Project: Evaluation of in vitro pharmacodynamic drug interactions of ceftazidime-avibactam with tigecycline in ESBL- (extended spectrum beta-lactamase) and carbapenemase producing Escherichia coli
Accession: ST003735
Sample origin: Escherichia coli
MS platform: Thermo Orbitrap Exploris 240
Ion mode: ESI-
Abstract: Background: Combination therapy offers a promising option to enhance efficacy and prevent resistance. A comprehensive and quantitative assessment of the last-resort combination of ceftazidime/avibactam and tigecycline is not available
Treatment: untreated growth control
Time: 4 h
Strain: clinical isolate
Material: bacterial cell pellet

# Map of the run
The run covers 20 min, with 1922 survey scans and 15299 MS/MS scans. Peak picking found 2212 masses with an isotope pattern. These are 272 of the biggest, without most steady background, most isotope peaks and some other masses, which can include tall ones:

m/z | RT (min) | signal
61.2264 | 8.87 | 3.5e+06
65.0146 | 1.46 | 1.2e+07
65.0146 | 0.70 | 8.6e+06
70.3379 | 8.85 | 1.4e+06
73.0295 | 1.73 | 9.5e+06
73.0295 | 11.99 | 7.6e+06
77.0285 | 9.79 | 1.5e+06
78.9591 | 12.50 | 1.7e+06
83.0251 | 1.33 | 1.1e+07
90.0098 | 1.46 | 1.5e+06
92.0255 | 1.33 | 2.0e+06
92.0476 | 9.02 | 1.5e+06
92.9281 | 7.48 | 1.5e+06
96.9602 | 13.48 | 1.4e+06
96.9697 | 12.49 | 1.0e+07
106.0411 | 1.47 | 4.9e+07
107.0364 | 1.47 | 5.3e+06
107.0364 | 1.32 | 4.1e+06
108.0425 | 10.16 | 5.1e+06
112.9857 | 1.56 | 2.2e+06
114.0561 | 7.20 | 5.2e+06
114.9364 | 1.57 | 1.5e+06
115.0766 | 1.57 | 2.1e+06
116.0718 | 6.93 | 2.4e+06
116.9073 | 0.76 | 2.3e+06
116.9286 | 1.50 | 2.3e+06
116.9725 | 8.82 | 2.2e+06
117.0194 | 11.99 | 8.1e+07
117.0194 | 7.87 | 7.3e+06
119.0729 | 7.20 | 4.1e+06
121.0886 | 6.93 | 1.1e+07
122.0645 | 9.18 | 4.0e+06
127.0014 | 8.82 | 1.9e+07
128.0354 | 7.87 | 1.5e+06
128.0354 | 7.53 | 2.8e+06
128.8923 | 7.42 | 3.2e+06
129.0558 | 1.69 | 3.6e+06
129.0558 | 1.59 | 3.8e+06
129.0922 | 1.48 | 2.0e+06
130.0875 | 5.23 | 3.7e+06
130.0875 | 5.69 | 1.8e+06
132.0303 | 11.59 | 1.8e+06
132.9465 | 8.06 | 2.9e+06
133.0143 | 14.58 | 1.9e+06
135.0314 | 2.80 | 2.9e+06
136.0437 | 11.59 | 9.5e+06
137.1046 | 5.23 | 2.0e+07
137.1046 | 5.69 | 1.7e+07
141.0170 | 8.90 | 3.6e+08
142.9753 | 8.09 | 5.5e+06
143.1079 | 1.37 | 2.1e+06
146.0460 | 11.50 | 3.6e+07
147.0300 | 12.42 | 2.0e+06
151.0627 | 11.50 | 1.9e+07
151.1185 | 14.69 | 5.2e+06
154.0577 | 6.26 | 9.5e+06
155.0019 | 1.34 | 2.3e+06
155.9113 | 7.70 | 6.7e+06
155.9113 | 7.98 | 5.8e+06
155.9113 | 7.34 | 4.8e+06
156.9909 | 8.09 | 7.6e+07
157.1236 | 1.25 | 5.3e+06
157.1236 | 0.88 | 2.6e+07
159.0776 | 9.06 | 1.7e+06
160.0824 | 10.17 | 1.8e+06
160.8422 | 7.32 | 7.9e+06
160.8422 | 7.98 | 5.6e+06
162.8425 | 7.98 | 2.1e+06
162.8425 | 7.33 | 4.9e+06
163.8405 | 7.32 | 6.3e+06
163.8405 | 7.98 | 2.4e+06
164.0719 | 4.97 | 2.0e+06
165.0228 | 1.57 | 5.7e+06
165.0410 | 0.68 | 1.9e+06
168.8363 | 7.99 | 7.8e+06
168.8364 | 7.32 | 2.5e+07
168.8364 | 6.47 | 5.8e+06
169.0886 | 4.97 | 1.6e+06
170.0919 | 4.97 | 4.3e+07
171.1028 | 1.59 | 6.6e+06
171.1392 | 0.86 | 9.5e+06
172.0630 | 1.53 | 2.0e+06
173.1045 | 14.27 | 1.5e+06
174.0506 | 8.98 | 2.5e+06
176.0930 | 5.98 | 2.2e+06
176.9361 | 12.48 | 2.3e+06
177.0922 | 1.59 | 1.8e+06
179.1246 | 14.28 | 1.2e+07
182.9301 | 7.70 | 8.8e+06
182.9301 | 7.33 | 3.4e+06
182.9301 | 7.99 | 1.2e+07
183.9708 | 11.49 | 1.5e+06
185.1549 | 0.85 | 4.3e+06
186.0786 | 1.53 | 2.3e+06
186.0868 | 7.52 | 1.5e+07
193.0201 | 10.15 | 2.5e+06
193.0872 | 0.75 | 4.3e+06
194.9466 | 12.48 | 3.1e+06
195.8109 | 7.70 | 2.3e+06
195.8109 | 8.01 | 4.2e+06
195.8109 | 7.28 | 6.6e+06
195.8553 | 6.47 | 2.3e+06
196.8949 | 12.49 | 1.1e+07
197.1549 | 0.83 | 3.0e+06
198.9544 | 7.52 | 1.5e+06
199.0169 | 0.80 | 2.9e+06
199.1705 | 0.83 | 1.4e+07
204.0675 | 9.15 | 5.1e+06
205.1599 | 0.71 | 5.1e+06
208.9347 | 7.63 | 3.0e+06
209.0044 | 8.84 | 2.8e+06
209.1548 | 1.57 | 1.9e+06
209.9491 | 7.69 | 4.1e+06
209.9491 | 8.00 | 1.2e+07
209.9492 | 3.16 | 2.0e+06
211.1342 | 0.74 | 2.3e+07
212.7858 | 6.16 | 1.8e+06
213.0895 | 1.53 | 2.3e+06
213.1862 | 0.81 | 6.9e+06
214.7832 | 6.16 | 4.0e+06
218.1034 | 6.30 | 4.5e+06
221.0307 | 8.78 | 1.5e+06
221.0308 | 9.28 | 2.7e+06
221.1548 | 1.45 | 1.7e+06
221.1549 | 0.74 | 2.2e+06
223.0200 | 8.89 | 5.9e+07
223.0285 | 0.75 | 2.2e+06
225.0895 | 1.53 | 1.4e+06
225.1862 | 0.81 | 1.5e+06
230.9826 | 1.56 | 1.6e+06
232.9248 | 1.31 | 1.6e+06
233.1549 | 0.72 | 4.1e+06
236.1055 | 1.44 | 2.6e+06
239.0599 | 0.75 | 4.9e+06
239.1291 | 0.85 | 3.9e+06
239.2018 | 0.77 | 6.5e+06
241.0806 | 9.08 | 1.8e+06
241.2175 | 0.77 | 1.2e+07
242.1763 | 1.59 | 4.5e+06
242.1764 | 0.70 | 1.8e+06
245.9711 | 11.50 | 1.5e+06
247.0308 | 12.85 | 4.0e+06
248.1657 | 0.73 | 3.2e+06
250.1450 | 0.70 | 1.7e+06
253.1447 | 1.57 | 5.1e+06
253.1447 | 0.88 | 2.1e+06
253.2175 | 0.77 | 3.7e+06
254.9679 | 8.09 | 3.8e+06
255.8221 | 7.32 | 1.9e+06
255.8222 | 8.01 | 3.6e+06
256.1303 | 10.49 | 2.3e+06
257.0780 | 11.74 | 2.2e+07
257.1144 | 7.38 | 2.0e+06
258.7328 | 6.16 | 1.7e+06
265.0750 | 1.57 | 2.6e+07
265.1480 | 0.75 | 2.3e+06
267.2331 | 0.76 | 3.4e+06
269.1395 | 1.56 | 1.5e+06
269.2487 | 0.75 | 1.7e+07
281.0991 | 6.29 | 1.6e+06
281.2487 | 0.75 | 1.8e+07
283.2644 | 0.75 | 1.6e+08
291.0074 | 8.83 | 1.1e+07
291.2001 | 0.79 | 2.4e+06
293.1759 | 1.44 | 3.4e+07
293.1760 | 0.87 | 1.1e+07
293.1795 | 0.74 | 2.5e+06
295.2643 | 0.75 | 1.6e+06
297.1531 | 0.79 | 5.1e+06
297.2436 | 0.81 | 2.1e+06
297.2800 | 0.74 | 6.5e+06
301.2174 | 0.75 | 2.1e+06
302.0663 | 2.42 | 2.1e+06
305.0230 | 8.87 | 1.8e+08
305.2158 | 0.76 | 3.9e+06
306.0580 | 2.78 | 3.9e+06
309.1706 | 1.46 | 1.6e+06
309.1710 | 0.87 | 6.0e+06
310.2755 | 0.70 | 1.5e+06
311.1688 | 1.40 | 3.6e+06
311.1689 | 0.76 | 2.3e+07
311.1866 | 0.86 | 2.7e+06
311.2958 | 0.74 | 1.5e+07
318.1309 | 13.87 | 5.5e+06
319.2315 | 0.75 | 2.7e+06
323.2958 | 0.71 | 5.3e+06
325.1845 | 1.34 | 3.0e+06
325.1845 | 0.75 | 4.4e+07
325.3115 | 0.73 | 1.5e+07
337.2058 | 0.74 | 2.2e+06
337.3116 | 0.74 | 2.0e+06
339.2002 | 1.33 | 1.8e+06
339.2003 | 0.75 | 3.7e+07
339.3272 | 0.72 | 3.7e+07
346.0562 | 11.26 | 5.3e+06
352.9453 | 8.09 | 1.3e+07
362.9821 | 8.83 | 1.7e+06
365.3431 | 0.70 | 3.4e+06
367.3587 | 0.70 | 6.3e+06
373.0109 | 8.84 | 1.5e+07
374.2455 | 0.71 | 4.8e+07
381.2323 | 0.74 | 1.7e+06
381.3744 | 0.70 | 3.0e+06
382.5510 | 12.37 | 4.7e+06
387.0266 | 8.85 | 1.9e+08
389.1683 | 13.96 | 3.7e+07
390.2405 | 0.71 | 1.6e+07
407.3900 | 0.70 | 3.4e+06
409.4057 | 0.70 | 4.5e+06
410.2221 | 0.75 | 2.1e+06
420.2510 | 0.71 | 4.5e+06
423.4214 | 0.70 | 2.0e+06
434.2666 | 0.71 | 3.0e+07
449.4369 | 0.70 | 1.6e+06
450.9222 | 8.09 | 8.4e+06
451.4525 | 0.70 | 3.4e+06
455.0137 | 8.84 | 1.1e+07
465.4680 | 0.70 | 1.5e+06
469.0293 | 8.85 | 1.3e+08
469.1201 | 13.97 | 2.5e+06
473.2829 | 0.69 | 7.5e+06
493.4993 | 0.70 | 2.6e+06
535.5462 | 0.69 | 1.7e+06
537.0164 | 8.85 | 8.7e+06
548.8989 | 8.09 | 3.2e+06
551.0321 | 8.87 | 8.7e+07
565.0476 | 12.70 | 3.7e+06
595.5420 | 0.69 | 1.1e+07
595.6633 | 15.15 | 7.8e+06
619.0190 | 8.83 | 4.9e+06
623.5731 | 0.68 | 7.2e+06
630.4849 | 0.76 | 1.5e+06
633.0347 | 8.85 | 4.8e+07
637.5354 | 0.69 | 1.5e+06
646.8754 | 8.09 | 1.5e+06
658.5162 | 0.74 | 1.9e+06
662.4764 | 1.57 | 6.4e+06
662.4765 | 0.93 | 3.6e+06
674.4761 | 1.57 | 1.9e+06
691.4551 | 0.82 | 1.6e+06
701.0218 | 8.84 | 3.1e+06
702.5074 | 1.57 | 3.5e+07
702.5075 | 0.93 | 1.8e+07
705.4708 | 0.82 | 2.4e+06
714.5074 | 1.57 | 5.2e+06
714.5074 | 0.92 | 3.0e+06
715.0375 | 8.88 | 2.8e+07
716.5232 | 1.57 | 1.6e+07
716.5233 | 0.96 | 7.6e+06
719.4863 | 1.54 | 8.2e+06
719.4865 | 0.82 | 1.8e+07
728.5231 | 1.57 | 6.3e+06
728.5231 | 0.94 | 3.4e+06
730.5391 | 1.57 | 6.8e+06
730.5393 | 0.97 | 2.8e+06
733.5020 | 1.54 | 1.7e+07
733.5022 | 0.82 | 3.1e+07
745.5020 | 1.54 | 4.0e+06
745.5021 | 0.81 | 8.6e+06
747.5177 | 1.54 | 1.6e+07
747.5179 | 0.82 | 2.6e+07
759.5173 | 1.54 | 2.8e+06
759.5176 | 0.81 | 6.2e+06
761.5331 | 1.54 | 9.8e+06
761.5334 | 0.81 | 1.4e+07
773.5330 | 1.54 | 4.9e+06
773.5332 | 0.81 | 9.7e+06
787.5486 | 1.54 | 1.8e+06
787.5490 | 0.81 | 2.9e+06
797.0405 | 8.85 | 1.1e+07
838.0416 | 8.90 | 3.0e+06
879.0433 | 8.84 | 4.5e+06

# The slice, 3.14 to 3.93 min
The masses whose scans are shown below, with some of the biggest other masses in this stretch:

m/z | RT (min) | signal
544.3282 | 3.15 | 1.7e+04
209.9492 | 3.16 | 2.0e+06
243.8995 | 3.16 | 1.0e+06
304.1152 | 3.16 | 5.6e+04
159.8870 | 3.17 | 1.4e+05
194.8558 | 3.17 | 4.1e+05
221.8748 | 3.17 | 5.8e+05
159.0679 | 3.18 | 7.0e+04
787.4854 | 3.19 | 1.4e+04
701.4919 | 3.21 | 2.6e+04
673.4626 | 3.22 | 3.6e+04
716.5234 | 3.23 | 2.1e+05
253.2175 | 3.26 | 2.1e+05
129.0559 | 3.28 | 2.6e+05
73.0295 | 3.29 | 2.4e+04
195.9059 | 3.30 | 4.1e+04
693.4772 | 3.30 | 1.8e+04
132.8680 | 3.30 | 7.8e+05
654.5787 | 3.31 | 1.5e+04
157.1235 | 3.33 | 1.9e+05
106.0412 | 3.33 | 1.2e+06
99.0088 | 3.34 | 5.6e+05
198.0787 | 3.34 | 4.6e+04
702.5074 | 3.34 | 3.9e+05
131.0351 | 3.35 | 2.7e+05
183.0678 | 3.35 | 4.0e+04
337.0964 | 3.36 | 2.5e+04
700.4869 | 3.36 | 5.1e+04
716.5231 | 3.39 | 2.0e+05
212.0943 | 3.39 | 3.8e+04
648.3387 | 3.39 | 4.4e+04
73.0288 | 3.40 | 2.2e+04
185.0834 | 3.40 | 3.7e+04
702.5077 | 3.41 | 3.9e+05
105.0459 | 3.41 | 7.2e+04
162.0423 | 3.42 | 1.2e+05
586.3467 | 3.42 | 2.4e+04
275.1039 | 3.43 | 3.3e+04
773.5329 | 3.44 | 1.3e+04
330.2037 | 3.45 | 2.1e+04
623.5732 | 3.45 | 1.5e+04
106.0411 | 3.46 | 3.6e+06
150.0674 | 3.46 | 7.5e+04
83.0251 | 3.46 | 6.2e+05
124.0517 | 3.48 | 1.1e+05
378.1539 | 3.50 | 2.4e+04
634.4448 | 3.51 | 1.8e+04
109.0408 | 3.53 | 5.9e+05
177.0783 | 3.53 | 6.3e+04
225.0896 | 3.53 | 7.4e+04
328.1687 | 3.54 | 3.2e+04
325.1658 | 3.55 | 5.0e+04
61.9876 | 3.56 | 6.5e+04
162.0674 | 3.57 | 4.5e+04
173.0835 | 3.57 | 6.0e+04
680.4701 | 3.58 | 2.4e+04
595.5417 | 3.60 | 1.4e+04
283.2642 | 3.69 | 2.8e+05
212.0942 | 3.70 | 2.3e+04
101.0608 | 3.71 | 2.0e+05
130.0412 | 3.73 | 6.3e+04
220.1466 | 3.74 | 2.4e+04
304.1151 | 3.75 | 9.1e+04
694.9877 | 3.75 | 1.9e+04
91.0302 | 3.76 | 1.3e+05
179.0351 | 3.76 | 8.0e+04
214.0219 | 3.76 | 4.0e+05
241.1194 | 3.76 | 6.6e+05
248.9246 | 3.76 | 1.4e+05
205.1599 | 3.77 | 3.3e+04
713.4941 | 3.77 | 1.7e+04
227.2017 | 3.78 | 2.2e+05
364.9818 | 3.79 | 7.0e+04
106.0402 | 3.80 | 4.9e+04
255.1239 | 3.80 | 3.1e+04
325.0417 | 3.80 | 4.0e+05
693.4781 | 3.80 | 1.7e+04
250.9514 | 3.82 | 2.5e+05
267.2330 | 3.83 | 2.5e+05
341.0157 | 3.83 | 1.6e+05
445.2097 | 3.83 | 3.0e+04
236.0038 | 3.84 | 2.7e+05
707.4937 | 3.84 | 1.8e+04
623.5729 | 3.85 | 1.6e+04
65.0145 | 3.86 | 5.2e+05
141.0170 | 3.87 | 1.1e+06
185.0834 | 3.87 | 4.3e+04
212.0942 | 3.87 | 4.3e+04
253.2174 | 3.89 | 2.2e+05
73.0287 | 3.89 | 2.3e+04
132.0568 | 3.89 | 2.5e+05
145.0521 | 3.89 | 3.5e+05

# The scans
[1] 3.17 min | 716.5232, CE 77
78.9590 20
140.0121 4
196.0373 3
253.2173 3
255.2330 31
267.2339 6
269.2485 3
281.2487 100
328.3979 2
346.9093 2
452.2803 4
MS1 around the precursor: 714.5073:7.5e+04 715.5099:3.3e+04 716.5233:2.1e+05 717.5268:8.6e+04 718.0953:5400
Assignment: Fragments are those of a phosphatidylethanolamine. Mass fits PE 16:0_18:1, C39H76NO8P, as [M-H]-.
Fragment ions: m/z 78.9590 O3P-; m/z 140.0121 C2H7NO4P-; m/z 255.2330 C16H31O2-; m/z 267.2339 C17H31O2-; m/z 281.2487 C18H33O2-; m/z 452.2803 C21H43NO7P-

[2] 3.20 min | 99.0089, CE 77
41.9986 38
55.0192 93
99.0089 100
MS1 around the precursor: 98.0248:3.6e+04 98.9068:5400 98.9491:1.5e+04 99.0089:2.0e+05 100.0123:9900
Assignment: Likely formula C4H4O3 ([M-H]-, ion C4H3O3-). Confidence 0.99.
Fragment ions: m/z 55.0192 C3H3O- (loss of CO2); m/z 99.0089 C4H3O3- (precursor)
Candidates for C4H4O3 [M-H]-, with the chance of each: Succinic anhydride, O=C1CCC(=O)O1, p=0.33; 4-oxobut-3-enoic acid, O=C=CCC(=O)O, p=0.05; 3-methyloxirene-2-carboxylic acid, CC1=C(C(=O)O)O1, p=0.04; 2H-oxete-3-carboxylic acid, O=C(O)C1=COC1, p=0.04; something else, p=0.54

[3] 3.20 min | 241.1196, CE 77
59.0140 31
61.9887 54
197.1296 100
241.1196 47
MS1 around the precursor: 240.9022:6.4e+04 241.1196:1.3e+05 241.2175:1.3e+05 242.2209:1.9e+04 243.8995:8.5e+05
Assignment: The ion is C11H17N2O4-. Confidence 0.98.
Fragment ions: m/z 59.0140 C2H3O2-; m/z 197.1296 C10H17N2O2- (loss of CO2); m/z 241.1196 C11H17N2O4- (precursor)

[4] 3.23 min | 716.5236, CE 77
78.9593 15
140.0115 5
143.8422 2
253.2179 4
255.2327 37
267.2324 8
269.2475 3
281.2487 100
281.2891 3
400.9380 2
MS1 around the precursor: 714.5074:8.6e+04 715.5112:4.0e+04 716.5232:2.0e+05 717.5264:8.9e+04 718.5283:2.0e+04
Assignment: phosphatidylethanolamine; PE 16:0_18:1; C39H76NO8P; [M-H]-.
Fragment ions: m/z 78.9593 O3P-; m/z 140.0115 C2H7NO4P-; m/z 253.2179 C16H29O2-; m/z 255.2327 C16H31O2-; m/z 267.2324 C17H31O2-; m/z 281.2487 C18H33O2-

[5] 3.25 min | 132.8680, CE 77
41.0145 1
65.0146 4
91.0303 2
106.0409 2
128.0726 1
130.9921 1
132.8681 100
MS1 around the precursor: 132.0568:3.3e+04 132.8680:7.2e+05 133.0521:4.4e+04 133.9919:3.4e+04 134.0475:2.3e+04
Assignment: Formula: undetermined. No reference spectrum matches.

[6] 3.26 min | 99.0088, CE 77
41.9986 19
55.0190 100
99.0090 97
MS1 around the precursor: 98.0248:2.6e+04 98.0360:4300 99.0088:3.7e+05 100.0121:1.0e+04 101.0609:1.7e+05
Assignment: Likely formula C4H4O3 ([M-H]-, ion C4H3O3-). Confidence 0.99.
Fragment ions: m/z 55.0190 C3H3O- (loss of CO2); m/z 99.0090 C4H3O3- (precursor)
Candidates for C4H4O3 [M-H]-, with the chance of each: Succinic anhydride, O=C1CCC(=O)O1, p=0.33; 4-oxobut-3-enoic acid, O=C=CCC(=O)O, p=0.05; 3-methyloxirene-2-carboxylic acid, CC1=C(C(=O)O)O1, p=0.04; 2H-oxete-3-carboxylic acid, O=C(O)C1=COC1, p=0.04; something else, p=0.54

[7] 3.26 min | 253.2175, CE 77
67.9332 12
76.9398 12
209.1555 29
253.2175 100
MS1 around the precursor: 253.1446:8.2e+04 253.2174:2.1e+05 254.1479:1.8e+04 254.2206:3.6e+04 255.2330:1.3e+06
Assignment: The ion is C16H29O2-. May be an in-source fragment. Confidence 1.00.
Fragment ions: m/z 209.1555 C13H21O2- (loss of C3H8); m/z 253.2175 C16H29O2- (precursor)

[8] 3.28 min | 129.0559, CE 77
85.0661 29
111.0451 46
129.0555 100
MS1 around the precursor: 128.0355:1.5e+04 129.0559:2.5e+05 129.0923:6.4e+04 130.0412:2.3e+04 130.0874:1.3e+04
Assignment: Likely formula C6H10O3 ([M-H]-, ion C6H9O3-). Confidence 0.97.
Fragment ions: m/z 85.0661 C5H9O- (loss of CO2); m/z 111.0451 C6H7O2- (loss of H2O); m/z 129.0555 C6H9O3- (precursor)
Candidates for C6H10O3 [M-H]-, with the chance of each: 6-Oxohexanoic acid, O=CCCCCC(=O)O, p=0.08; 4-keto-n-caproic acid, CCC(=O)CCC(=O)O, p=0.05; 2-methyl-4-oxopentanoic acid, CC(=O)CC(C)C(=O)O, p=0.03; something else, p=0.84

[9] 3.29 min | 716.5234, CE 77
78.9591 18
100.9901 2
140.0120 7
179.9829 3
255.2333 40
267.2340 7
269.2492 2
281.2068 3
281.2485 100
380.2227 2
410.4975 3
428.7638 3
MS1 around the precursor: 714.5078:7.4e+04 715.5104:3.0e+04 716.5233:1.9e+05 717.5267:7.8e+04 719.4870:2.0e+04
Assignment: Lipid: PE 16:0_18:1 (C39H76NO8P, [M-H]-).
Fragment ions: m/z 78.9591 O3P-; m/z 140.0120 C2H7NO4P-; m/z 255.2333 C16H31O2-; m/z 267.2340 C17H31O2-; m/z 281.2485 C18H33O2-

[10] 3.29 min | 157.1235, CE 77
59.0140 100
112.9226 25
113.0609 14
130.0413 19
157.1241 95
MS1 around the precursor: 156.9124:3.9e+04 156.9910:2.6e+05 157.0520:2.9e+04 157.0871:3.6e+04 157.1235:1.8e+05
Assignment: Likely formula C9H18O2 ([M-H]-, ion C9H17O2-). Confidence 0.98.
Fragment ions: m/z 59.0140 C2H3O2- (loss of C7H14); m/z 113.0609 C6H9O2- (loss of C3H8); m/z 157.1241 C9H17O2- (precursor)
Candidates for C9H18O2 [M-H]-, with the chance of each: 3,5,5-trimethyl-hexanoic acid, CC(CC(=O)O)CC(C)(C)C, p=0.33; Heptyl acetate, CCCCCCCOC(C)=O, p=0.03; something else, p=0.64

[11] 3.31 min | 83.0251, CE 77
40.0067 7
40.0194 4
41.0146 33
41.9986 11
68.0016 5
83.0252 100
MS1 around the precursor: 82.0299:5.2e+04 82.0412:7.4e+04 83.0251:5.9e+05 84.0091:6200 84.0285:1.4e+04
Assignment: The ion is C3H3N2O-. Confidence 1.00.
Fragment ions: m/z 40.0194 C2H2N- (loss of HNCO); m/z 41.9986 CNO- (loss of C2H3N); m/z 68.0016 C2N2O-•; m/z 83.0252 C3H3N2O- (precursor)

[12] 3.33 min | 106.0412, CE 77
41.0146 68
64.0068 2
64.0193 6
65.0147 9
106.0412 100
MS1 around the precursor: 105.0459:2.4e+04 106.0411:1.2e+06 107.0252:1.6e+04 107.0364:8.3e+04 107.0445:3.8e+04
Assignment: Likely formula C5H5N3 ([M-H]-, ion C5H4N3-). Confidence 0.90.
Fragment ions: m/z 64.0193 C4H2N- (loss of CH2N2); m/z 65.0147 C3HN2- (loss of C2H3N); m/z 106.0412 C5H4N3- (precursor)
Candidates for C5H5N3 [M-H]-, with the chance of each: 5-ethynyl-1H-imidazol-2-amine, C#Cc1cnc(N)[nH]1, p=0.11; CC(CC#N)=NC#N (in silico), p=0.04; something else, p=0.85

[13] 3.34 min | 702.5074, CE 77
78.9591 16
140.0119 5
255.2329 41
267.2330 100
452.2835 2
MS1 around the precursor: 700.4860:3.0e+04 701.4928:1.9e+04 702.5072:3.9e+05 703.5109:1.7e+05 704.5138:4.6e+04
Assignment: The fragments point to phosphatidylethanolamine: PE 16:0_17:1, C38H74NO8P, [M-H]-. Double-bond positions are not determined.
Fragment ions: m/z 78.9591 O3P-; m/z 140.0119 C2H7NO4P-; m/z 255.2329 C16H31O2-; m/z 267.2330 C17H31O2-

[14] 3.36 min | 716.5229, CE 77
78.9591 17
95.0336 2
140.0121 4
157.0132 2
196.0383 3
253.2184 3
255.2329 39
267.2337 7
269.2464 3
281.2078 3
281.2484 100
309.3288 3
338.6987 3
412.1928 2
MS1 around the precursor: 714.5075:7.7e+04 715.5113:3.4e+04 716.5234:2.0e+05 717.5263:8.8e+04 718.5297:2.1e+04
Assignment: Level 3: PE 16:0_18:1 | C39H76NO8P | [M-H]-.
Fragment ions: m/z 78.9591 O3P-; m/z 255.2329 C16H31O2-; m/z 267.2337 C17H31O2-; m/z 281.2484 C18H33O2-

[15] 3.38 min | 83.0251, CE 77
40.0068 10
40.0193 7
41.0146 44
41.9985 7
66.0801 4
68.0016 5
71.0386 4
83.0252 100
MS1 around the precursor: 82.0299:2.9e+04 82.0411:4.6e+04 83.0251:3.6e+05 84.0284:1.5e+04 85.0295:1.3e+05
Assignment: The ion is C3H3N2O-. Confidence 1.00.
Fragment ions: m/z 40.0193 C2H2N- (loss of HNCO); m/z 41.9985 CNO- (loss of C2H3N); m/z 68.0016 C2N2O-•; m/z 83.0252 C3H3N2O- (precursor)

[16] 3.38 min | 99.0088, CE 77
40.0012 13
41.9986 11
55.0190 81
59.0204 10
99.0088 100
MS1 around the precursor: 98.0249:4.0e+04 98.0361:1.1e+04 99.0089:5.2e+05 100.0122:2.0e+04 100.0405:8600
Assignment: Likely formula C4H4O3 ([M-H]-, ion C4H3O3-). Confidence 0.91.
Fragment ions: m/z 55.0190 C3H3O- (loss of CO2); m/z 99.0088 C4H3O3- (precursor)
Candidates for C4H4O3 [M-H]-, with the chance of each: Succinic anhydride, O=C1CCC(=O)O1, p=0.34; something else, p=0.66

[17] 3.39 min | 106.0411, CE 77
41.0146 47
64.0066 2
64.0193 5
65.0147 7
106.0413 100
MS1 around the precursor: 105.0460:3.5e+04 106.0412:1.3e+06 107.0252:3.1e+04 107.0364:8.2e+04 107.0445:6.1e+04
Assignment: The ion is C5H4N3-. Confidence 1.00.
Fragment ions: m/z 64.0193 C4H2N- (loss of CH2N2); m/z 65.0147 C3HN2- (loss of C2H3N); m/z 106.0413 C5H4N3- (precursor)

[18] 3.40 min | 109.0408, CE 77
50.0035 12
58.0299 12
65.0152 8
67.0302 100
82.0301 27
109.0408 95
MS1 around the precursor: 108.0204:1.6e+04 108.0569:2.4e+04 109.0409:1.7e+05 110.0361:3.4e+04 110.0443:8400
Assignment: Likely formula C5H6N2O ([M-H]-, ion C5H5N2O-). Confidence 0.99.
Fragment ions: m/z 50.0035 C3N- (loss of C2H5NO); m/z 65.0152 C3HN2- (loss of C2H4O); m/z 67.0302 C3H3N2- (loss of C2H2O); m/z 82.0301 C4H4NO- (loss of HCN); m/z 109.0408 C5H5N2O- (precursor)
Candidates for C5H6N2O [M-H]-, with the chance of each: N-[(Z)-2-cyanoethenyl]acetamide, CC(=O)NC=CC#N, p=0.36; N-(1-cyanoethenyl)acetamide, C=C(C#N)NC(C)=O, p=0.12; 1-Acetylimidazole, CC(=O)n1ccnc1, p=0.04; something else, p=0.48

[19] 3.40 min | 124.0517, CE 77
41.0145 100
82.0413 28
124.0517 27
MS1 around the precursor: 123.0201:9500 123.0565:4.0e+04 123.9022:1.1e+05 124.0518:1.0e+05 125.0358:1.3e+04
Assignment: Likely formula C5H7N3O ([M-H]-, ion C5H6N3O-). Confidence 0.93.
Fragment ions: m/z 82.0413 C3H4N3- (loss of C2H2O); m/z 124.0517 C5H6N3O- (precursor)

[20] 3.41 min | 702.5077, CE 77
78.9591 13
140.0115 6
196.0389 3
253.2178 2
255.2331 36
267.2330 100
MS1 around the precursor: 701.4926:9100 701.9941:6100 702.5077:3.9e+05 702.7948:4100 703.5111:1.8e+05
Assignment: Level 3: PE 16:0_17:1 | C38H74NO8P | [M-H]-. Double-bond positions are not determined.
Fragment ions: m/z 78.9591 O3P-; m/z 140.0115 C2H7NO4P-; m/z 255.2331 C16H31O2-; m/z 267.2330 C17H31O2-

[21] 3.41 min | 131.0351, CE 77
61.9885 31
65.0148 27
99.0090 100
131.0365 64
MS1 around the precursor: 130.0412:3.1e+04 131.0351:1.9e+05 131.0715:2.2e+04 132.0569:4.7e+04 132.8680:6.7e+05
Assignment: The ion is C5H7O4-. Confidence 0.99.
Fragment ions: m/z 99.0090 C4H3O3- (loss of CH4O); m/z 131.0365 C5H7O4- (precursor)

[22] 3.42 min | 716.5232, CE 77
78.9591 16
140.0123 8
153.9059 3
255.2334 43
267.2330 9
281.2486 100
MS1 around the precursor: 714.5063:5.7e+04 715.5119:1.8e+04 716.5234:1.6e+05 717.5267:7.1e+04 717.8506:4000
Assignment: [M-H]- of PE 16:0_18:1, C39H76NO8P (rule-based lipid annotation).
Fragment ions: m/z 78.9591 O3P-; m/z 140.0123 C2H7NO4P-; m/z 255.2334 C16H31O2-; m/z 267.2330 C17H31O2-; m/z 281.2486 C18H33O2-

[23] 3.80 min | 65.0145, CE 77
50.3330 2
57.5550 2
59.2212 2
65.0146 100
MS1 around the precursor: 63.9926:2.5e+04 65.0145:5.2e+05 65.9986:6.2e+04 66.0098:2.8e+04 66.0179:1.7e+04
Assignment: Ion formula probably C3HN2-. This scan alone may not settle the call.

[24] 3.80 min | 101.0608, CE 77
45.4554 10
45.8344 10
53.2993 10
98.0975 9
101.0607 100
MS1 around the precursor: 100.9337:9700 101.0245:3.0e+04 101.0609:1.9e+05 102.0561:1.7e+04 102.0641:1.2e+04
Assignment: The ion is C5H9O2-. This scan alone may not settle the call.

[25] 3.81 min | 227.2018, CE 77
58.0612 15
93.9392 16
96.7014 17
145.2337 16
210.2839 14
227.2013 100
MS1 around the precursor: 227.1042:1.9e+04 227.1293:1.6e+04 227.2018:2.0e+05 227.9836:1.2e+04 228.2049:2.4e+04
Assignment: Ion formula probably C14H27O2-. This scan alone may not settle the call.

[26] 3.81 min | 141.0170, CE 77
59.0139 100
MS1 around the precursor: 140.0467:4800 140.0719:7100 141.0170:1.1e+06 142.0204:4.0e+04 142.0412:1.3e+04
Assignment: Probably not a sample metabolite as such: salt cluster ion, C4H6O4Na-. This scan alone may not settle the call. Confidence 0.95.

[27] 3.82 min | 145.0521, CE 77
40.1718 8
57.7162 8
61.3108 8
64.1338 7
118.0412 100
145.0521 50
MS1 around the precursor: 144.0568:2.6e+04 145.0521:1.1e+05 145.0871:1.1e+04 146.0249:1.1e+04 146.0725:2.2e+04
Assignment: Likely formula C7H6N4 ([M-H]-, ion C7H5N4-). This scan alone may not settle the call. Confidence 0.92.
Fragment ions: m/z 118.0412 C6H4N3- (loss of HCN); m/z 145.0521 C7H5N4- (precursor)

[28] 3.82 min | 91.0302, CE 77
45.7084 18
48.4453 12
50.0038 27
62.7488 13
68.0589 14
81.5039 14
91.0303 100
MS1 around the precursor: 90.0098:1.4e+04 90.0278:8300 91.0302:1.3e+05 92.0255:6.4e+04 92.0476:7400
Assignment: The ion is C5H3N2-. This scan alone may not settle the call.

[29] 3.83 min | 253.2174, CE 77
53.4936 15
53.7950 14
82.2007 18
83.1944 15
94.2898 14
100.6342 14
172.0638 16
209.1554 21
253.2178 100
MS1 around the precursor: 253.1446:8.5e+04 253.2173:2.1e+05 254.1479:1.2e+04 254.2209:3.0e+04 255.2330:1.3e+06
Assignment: The ion is C16H29O2-. This scan alone may not settle the call.

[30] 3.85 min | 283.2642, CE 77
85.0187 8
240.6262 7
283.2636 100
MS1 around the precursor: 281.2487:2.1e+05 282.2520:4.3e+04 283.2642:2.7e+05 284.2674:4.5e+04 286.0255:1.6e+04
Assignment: The ion is C18H35O2-. This scan alone may not settle the call.

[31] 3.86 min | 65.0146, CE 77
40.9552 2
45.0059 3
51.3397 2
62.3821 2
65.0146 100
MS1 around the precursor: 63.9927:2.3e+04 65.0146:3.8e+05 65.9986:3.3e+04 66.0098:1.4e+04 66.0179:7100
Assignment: Ion formula probably C3HN2-. This scan alone may not settle the call.

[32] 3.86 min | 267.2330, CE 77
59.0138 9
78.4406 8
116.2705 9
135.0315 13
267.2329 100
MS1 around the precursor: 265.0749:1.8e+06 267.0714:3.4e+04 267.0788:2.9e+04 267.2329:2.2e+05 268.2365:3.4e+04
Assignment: Ion formula probably C17H31O2-. This scan alone may not settle the call.

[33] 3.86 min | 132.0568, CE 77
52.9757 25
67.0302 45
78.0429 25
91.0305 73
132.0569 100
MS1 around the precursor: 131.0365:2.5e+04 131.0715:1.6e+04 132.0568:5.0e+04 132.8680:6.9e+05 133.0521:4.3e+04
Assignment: Likely formula C7H7N3 ([M-H]-, ion C7H6N3-). Confidence 0.88.
Fragment ions: m/z 67.0302 C3H3N2- (loss of C4H3N); m/z 91.0305 C5H3N2- (loss of C2H3N); m/z 132.0569 C7H6N3- (precursor)

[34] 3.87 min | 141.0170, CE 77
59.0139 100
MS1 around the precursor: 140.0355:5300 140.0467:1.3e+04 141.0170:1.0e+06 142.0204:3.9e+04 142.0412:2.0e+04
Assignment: Probably not a sample metabolite as such: salt cluster ion, C4H6O4Na-. This scan alone may not settle the call. Confidence 0.95.

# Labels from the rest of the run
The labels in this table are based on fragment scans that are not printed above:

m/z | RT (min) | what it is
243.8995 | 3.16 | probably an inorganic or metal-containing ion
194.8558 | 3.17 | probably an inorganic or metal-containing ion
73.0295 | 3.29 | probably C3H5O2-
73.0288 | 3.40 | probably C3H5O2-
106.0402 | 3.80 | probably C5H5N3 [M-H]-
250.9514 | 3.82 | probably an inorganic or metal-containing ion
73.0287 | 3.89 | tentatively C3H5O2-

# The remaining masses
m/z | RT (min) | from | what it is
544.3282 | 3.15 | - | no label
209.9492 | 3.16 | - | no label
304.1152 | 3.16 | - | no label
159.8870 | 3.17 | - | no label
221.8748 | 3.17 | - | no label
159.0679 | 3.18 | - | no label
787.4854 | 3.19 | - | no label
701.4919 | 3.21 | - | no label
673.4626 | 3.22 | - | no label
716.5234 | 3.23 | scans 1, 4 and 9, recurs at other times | PE 16:0_18:1, C39H76NO8P [M-H]- (perhaps background, or a peak's tail)
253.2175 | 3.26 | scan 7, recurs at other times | C16H29O2- (perhaps background, or a peak's tail)
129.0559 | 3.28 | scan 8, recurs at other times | probably C6H10O3 [M-H]- (perhaps background, or a peak's tail)
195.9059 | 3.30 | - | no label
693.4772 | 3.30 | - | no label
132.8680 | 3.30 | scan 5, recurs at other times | no label (perhaps background, or a peak's tail)
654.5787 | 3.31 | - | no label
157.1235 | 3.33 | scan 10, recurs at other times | probably C9H18O2 [M-H]- (perhaps background, or a peak's tail)
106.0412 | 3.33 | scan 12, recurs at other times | probably C5H5N3 [M-H]- (perhaps background, or a peak's tail)
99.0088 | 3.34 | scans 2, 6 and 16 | probably C4H4O3 [M-H]-
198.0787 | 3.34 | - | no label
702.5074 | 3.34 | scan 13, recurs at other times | PE 16:0_17:1, C38H74NO8P [M-H]- (perhaps background, or a peak's tail)
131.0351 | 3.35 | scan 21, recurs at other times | C5H7O4- (perhaps background, or a peak's tail)
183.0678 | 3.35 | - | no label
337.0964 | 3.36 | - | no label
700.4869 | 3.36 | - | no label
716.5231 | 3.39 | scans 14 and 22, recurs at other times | PE 16:0_18:1, C39H76NO8P [M-H]- (perhaps background, or a peak's tail)
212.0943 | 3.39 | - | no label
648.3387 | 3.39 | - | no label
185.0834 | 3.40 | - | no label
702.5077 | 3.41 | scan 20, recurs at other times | PE 16:0_17:1, C38H74NO8P [M-H]- (perhaps background, or a peak's tail)
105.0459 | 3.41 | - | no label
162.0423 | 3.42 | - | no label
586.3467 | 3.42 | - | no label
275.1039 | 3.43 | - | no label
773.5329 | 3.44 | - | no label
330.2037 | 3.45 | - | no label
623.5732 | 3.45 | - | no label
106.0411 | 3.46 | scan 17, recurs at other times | C5H4N3- (perhaps background, or a peak's tail)
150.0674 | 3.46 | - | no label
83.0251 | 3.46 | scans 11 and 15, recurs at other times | C3H3N2O- (perhaps background, or a peak's tail)
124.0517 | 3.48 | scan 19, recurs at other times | probably C5H7N3O [M-H]- (perhaps background, or a peak's tail)
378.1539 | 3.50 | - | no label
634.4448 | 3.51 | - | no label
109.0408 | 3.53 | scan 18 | probably C5H6N2O [M-H]-
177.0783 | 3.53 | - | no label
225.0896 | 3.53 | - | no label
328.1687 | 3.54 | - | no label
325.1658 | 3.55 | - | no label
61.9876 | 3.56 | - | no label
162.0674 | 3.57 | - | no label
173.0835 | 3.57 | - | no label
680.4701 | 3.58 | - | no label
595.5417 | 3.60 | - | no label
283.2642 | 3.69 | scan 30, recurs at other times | probably C18H35O2- (perhaps background, or a peak's tail)
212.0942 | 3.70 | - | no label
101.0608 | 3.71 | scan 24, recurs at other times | probably C5H9O2- (perhaps background, or a peak's tail)
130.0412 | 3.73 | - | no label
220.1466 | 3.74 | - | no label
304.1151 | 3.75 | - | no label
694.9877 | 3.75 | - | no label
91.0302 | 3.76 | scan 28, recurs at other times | probably C5H3N2- (perhaps background, or a peak's tail)
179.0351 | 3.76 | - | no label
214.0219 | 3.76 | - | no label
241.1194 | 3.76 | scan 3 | C11H17N2O4-
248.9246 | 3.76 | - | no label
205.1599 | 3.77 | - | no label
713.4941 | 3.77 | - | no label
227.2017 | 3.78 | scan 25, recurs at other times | tentatively C14H27O2- (perhaps background, or a peak's tail)
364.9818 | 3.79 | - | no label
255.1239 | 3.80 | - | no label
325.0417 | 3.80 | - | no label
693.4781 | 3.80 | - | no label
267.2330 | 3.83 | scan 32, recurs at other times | tentatively C17H31O2- (perhaps background, or a peak's tail)
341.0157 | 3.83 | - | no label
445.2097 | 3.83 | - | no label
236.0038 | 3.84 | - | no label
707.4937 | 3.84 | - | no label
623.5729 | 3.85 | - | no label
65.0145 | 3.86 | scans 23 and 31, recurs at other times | tentatively C3HN2- (perhaps background, or a peak's tail)
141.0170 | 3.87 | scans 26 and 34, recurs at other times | probably a salt cluster ion (perhaps background, or a peak's tail)
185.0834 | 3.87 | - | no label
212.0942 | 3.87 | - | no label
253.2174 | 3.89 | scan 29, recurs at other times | probably C16H29O2- (perhaps background, or a peak's tail)
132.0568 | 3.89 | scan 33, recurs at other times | probably C7H7N3 [M-H]- (perhaps background, or a peak's tail)
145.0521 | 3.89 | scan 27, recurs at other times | probably C7H6N4 [M-H]- (perhaps background, or a peak's tail)